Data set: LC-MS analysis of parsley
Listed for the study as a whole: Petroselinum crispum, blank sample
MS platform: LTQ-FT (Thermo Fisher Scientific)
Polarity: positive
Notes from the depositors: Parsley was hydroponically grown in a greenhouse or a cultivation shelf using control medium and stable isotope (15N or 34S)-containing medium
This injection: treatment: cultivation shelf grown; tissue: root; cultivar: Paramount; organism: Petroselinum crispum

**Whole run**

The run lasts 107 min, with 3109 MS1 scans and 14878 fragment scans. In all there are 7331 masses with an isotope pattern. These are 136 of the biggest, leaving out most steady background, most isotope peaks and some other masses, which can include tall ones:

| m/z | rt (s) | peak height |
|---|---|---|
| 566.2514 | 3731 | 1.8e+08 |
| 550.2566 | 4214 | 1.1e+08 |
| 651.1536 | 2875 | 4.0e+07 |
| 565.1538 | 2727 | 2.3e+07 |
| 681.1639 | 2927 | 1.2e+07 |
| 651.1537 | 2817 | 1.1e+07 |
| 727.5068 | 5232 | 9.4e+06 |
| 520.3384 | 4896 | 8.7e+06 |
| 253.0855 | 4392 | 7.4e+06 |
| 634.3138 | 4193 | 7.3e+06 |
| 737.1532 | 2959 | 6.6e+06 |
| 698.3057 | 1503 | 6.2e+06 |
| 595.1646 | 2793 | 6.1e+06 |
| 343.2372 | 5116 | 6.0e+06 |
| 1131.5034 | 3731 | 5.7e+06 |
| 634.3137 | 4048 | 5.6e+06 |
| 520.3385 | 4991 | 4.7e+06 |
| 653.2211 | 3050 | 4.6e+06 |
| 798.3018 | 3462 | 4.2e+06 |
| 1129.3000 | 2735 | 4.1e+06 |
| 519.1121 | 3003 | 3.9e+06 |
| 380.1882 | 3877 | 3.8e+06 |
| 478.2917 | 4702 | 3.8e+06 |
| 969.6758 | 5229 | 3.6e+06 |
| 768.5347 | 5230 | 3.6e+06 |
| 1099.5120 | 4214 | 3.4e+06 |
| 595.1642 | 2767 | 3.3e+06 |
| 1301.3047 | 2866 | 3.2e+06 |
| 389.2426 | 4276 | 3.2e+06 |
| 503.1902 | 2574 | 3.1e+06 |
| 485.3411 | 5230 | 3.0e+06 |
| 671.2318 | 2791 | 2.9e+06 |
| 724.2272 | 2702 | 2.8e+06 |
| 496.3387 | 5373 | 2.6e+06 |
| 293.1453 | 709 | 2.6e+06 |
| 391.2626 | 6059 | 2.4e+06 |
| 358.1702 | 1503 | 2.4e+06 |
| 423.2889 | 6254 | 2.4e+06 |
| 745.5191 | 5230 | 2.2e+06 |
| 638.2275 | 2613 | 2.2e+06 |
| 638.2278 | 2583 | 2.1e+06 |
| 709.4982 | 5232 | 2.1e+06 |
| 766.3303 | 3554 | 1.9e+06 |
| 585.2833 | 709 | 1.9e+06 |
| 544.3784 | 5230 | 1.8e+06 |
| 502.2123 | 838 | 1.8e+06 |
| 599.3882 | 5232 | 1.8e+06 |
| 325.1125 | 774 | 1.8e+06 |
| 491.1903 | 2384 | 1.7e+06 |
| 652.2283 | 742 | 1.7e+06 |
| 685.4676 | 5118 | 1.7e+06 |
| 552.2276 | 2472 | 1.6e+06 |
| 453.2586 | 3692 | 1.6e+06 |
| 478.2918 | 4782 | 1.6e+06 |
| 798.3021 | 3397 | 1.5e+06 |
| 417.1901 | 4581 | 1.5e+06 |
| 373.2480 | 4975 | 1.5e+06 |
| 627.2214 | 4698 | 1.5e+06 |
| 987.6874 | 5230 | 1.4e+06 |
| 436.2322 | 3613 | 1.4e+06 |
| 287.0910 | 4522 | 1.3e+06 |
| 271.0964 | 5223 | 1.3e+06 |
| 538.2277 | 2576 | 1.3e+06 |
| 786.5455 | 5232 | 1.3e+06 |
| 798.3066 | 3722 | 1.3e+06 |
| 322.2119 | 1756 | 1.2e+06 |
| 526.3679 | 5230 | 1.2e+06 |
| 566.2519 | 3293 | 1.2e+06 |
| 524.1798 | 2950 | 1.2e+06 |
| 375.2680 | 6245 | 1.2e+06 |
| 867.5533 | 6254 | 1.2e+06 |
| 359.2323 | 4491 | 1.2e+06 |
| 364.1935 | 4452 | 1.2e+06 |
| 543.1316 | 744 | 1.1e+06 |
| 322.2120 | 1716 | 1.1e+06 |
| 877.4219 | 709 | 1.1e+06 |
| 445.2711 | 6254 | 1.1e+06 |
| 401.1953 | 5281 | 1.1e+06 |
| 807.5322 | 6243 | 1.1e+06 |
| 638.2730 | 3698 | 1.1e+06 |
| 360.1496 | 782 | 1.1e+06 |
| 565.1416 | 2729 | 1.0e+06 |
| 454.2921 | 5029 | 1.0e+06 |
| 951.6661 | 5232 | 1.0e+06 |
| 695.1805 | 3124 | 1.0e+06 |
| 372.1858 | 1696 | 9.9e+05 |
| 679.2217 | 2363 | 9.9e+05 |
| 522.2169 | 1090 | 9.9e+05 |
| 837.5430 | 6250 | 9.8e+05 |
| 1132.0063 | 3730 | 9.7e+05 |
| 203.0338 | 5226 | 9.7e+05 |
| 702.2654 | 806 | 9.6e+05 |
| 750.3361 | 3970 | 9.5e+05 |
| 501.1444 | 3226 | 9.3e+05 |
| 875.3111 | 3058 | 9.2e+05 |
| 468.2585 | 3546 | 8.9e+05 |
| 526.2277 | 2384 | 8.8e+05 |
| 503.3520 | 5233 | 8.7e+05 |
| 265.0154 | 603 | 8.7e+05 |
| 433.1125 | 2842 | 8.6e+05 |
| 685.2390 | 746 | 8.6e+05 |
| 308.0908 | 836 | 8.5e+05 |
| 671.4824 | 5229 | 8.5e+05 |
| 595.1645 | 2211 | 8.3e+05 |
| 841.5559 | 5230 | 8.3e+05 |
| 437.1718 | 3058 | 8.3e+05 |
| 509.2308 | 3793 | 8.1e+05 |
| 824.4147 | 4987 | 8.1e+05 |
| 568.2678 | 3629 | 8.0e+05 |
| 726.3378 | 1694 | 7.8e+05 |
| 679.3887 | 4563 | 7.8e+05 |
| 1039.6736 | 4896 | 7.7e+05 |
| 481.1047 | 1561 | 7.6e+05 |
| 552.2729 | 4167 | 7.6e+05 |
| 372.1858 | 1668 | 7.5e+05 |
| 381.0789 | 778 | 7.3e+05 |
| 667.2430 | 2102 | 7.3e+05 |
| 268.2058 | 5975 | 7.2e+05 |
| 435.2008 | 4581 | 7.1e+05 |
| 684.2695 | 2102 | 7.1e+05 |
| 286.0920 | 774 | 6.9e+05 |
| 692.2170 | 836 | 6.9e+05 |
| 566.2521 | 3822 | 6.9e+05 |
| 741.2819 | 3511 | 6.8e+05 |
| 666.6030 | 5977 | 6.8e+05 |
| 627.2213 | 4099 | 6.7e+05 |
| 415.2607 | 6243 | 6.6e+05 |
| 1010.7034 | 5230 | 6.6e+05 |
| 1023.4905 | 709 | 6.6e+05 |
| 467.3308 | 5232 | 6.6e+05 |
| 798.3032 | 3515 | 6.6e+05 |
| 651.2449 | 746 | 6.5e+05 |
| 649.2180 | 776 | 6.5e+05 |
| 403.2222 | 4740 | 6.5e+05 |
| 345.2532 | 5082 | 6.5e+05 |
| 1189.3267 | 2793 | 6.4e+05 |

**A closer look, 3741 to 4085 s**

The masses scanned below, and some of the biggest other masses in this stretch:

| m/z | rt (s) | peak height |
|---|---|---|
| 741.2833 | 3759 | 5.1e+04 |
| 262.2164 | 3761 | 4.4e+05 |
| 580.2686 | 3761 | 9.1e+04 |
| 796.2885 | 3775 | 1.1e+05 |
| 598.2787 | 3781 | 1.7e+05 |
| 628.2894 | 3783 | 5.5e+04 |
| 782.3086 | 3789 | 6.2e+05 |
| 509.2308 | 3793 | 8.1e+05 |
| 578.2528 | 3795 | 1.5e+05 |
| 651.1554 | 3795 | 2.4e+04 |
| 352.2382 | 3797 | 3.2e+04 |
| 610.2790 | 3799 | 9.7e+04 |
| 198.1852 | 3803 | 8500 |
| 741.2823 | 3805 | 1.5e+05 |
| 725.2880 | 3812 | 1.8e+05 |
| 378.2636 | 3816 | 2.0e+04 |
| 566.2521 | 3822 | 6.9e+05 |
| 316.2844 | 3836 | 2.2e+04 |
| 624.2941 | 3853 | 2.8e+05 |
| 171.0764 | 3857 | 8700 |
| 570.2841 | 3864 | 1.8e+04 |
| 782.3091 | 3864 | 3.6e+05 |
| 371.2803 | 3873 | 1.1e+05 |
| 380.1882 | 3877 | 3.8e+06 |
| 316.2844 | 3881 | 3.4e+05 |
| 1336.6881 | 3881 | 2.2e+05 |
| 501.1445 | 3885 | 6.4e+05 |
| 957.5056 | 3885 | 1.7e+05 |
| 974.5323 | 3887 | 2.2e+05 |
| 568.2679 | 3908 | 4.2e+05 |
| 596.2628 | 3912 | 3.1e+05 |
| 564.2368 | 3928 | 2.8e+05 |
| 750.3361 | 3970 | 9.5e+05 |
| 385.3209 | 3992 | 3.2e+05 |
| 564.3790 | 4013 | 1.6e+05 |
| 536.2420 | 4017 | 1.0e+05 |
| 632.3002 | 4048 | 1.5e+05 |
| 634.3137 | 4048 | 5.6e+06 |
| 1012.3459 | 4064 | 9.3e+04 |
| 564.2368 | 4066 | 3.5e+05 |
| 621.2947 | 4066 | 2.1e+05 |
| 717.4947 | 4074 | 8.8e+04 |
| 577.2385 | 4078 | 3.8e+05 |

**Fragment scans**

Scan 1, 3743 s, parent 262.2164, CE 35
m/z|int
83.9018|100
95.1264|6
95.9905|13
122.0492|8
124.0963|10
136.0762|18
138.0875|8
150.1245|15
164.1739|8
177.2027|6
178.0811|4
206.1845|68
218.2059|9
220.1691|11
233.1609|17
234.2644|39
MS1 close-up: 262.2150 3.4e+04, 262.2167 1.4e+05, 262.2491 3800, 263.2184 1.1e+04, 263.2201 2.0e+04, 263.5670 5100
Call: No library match. No formula scored well. Precursor loses C3H6 to 220.1691. Low-mass fragments fit 136.0762 C8H10NO+. Commonly read as 136.0762 (tyrosine immonium), though other structures fit.

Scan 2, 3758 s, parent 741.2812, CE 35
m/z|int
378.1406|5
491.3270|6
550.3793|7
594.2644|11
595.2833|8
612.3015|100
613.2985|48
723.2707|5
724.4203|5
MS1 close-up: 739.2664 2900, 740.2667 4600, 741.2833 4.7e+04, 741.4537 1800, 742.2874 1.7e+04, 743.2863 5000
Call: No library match. Tentative formulas, best first: C32H45N4O16+ 0.17.

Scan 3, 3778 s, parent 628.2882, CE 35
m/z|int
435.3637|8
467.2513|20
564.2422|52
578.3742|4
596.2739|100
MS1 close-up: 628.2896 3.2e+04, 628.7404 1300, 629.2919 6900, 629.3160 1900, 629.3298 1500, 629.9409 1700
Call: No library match. Tentative formulas, best first: C30H47NO11P+ 0.36.

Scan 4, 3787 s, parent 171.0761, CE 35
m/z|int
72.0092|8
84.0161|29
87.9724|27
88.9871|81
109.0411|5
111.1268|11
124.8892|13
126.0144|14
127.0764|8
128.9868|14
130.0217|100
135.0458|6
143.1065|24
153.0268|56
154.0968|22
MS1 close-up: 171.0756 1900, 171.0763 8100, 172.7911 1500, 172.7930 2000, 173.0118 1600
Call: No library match. No formula scored well.

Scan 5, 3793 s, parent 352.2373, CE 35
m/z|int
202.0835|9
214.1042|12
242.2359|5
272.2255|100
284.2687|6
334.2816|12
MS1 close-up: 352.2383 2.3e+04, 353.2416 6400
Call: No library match. Tentative formulas, best first: C22H30N3O+ 0.14.

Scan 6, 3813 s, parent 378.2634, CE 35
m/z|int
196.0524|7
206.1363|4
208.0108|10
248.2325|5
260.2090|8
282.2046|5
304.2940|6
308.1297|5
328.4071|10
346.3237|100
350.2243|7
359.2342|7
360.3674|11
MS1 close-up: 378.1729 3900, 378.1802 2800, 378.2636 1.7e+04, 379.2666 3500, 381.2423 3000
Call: Tentative composition C22H36NO4+. Much of the strong signal is not assigned to this ion.

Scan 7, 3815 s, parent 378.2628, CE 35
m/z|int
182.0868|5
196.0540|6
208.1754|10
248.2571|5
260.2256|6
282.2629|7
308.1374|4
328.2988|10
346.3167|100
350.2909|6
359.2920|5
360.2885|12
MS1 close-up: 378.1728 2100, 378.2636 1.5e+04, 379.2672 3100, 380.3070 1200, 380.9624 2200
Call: Tentative composition C22H36NO4+. A better scan would help confirm this. Much of the strong signal is not assigned to this ion.

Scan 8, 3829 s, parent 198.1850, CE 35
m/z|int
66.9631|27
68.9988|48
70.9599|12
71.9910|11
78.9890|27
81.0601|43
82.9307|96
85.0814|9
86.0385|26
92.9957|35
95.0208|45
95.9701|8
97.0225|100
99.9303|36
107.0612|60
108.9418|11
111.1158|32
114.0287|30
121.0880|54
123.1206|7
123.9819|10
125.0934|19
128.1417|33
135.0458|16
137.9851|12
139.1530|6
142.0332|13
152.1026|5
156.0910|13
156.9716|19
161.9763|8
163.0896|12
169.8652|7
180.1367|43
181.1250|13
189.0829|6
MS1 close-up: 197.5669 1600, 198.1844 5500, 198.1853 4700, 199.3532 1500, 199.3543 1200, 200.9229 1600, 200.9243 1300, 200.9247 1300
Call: Tentative composition C12H24NO+. Much of the strong signal is not assigned to this ion. The spectrum may be mixed.

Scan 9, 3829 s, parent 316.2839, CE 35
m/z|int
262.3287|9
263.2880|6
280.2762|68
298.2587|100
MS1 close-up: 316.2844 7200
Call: Tentative composition C18H38NO3+. A better scan would help confirm this. Much of the strong signal is not assigned to this ion.

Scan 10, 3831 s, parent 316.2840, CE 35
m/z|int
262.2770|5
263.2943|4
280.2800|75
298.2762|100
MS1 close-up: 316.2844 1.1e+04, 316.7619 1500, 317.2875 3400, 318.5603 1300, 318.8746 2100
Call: Tentative composition C18H38NO3+.

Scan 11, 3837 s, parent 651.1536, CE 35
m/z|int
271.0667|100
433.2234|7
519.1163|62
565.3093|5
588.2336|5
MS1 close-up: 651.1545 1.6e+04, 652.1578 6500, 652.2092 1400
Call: Composition C29H31O17+; not identified further. A better scan would help confirm this.
Annotated peaks: 271.0667 = C8H15O10+

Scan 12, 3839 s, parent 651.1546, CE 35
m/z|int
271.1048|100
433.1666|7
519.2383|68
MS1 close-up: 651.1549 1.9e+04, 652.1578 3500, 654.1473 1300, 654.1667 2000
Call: Composition C29H31O17+; not identified further. A better scan would help confirm this.

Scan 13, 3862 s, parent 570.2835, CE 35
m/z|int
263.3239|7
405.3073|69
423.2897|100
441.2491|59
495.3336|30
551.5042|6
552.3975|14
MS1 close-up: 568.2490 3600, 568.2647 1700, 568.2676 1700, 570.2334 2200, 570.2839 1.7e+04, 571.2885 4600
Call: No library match. Tentative formulas, best first: C28H45NO9P+ 0.36.

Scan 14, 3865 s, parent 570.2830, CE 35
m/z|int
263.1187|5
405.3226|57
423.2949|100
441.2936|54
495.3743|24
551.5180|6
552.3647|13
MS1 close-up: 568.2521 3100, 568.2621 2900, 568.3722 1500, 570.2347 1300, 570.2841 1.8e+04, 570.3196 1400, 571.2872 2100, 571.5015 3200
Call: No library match. Tentative formulas, best first: C28H45NO9P+ 0.53. The first would be C28H44NO9P as [M+H]+.

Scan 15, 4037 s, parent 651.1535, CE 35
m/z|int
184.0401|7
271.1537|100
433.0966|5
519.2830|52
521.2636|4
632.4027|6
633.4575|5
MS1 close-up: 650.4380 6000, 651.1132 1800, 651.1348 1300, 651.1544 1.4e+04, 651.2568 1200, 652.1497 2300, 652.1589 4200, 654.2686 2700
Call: Tentative composition C27H32NaO17+.
Annotated peaks: 271.1537 = C14H23O5+

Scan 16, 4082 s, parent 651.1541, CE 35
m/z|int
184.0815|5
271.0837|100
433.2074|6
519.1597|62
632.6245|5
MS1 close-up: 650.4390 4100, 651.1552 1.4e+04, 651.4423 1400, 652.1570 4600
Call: Composition C29H31O17+; not identified further. A better scan would help confirm this.

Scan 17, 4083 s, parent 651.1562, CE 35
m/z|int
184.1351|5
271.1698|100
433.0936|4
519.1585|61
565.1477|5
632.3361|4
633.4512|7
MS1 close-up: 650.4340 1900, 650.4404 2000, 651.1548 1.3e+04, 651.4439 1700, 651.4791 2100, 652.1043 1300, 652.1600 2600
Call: Composition C29H31O17+; not identified further. A better scan would help confirm this.
Annotated peaks: 271.1698 = C18H23O2+

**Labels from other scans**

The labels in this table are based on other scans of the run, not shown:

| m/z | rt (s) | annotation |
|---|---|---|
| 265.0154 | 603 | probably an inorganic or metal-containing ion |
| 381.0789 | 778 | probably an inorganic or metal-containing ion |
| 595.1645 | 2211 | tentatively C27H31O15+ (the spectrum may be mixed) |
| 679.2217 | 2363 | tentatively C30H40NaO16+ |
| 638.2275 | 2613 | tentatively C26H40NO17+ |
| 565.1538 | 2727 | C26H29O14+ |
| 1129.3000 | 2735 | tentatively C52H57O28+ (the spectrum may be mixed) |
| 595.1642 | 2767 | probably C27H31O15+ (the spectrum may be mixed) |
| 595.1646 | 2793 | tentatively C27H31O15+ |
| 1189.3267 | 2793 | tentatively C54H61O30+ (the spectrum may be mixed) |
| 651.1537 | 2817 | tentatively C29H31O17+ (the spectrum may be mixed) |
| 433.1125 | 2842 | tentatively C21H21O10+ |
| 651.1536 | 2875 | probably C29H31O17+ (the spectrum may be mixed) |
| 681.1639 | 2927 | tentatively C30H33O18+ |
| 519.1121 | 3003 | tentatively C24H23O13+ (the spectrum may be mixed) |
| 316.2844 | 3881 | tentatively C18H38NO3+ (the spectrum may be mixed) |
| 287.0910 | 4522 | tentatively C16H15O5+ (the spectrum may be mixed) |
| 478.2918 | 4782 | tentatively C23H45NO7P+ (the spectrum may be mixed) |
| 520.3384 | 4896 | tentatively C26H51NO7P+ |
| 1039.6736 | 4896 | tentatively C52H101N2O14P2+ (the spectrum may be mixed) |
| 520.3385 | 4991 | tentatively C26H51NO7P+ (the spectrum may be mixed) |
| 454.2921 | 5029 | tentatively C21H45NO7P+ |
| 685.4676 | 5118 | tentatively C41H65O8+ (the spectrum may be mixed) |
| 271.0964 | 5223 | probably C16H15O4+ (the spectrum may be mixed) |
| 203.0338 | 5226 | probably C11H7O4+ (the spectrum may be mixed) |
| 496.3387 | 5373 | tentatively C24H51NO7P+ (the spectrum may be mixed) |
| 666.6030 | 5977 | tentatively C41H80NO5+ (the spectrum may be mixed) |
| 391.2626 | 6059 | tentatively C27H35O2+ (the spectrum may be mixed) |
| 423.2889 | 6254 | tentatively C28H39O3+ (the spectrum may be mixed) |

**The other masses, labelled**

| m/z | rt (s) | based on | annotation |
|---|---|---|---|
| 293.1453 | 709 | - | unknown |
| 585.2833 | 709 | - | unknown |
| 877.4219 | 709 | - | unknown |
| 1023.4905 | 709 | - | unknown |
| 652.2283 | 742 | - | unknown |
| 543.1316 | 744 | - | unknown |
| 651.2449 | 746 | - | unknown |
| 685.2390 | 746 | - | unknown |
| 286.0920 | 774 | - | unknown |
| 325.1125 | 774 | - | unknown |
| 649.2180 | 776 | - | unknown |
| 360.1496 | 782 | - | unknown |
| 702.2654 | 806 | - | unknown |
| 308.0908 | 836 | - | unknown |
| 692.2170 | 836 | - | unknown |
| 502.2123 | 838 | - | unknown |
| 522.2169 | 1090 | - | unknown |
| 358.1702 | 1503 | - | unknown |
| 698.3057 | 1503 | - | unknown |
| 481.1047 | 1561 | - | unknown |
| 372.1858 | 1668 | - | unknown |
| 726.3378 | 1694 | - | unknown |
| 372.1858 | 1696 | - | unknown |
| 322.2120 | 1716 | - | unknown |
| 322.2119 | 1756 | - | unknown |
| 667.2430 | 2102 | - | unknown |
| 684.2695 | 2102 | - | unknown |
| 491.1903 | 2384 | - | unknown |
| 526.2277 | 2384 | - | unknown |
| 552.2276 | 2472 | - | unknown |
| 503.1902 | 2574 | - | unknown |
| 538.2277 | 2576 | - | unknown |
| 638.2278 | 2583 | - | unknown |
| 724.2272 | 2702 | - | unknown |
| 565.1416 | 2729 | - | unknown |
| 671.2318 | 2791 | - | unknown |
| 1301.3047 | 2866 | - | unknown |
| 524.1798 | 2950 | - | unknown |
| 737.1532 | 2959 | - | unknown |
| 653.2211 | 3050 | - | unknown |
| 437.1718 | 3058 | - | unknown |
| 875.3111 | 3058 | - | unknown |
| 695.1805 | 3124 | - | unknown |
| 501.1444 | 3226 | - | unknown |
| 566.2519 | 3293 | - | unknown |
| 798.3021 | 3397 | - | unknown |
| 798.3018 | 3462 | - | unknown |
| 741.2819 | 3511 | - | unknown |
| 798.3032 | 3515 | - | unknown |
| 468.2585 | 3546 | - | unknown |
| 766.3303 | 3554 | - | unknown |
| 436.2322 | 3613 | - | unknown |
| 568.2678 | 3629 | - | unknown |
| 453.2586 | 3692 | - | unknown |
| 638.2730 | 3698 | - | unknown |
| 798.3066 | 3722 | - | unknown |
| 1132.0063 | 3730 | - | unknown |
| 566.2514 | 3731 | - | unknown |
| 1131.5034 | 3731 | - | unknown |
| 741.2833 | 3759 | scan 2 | unknown |
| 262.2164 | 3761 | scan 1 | unknown |
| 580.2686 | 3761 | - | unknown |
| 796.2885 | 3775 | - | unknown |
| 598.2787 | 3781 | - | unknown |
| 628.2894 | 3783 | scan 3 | unknown |
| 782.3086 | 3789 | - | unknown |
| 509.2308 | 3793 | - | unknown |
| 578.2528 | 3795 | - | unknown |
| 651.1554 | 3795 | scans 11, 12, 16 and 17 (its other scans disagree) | probably C29H31O17+ |
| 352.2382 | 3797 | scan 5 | unknown |
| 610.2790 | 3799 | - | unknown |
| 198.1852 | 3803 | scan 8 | tentatively C12H24NO+ (the spectrum may be mixed) |
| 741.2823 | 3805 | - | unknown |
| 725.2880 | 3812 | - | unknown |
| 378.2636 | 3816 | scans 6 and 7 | tentatively C22H36NO4+ (the spectrum may be mixed) |
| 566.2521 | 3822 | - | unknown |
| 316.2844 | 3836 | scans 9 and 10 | tentatively C18H38NO3+ (the spectrum may be mixed) |
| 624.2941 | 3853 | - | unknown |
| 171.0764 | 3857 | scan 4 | unknown |
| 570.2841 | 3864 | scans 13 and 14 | unknown |
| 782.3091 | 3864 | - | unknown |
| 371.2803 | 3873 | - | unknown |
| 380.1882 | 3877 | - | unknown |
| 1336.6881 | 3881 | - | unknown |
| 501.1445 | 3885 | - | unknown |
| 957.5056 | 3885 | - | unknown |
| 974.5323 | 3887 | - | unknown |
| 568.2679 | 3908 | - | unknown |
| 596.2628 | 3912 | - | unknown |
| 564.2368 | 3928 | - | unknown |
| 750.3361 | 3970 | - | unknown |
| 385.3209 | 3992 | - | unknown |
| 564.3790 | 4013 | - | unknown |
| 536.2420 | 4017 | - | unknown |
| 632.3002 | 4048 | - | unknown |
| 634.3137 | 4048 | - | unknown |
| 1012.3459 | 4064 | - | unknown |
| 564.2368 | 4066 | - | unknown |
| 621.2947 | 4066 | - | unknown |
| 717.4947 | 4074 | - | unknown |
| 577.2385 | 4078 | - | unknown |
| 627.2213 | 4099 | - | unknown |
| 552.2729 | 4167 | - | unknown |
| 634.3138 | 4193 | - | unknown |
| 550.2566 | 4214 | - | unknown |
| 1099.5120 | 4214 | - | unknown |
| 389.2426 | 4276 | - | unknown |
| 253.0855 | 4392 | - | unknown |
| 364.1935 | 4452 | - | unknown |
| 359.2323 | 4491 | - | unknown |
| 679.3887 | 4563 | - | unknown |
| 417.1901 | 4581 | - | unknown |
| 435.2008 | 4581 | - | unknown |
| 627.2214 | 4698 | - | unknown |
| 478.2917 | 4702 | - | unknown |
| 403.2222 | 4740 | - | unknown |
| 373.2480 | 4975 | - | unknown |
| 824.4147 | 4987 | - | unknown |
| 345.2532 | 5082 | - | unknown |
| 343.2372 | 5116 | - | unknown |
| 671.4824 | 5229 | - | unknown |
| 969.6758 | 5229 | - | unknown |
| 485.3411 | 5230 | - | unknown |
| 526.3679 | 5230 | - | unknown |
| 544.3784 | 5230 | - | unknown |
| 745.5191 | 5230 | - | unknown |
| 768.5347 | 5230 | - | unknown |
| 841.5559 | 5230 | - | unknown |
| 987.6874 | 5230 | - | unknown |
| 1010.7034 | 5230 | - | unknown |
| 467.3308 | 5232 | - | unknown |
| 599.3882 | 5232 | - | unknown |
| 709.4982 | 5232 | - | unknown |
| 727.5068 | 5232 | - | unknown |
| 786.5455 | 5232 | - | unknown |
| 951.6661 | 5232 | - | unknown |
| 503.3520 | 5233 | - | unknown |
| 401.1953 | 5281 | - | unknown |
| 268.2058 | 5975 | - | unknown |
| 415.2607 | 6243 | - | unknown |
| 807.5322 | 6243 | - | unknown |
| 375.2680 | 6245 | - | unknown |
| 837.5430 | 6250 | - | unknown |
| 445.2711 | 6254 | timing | probably [M+Na]+ of the molecule that gives 423.2889 (tentatively C28H38O3) |
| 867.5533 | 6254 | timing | probably [2M+Na]+ of the molecule that gives 423.2889 (tentatively C28H38O3) |

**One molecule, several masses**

- At 6254 s, 3 masses probably come from one molecule, C28H38O3: 423.2889 [M+H]+, 445.2711 [M+Na]+ and 867.5533 [2M+Na]+.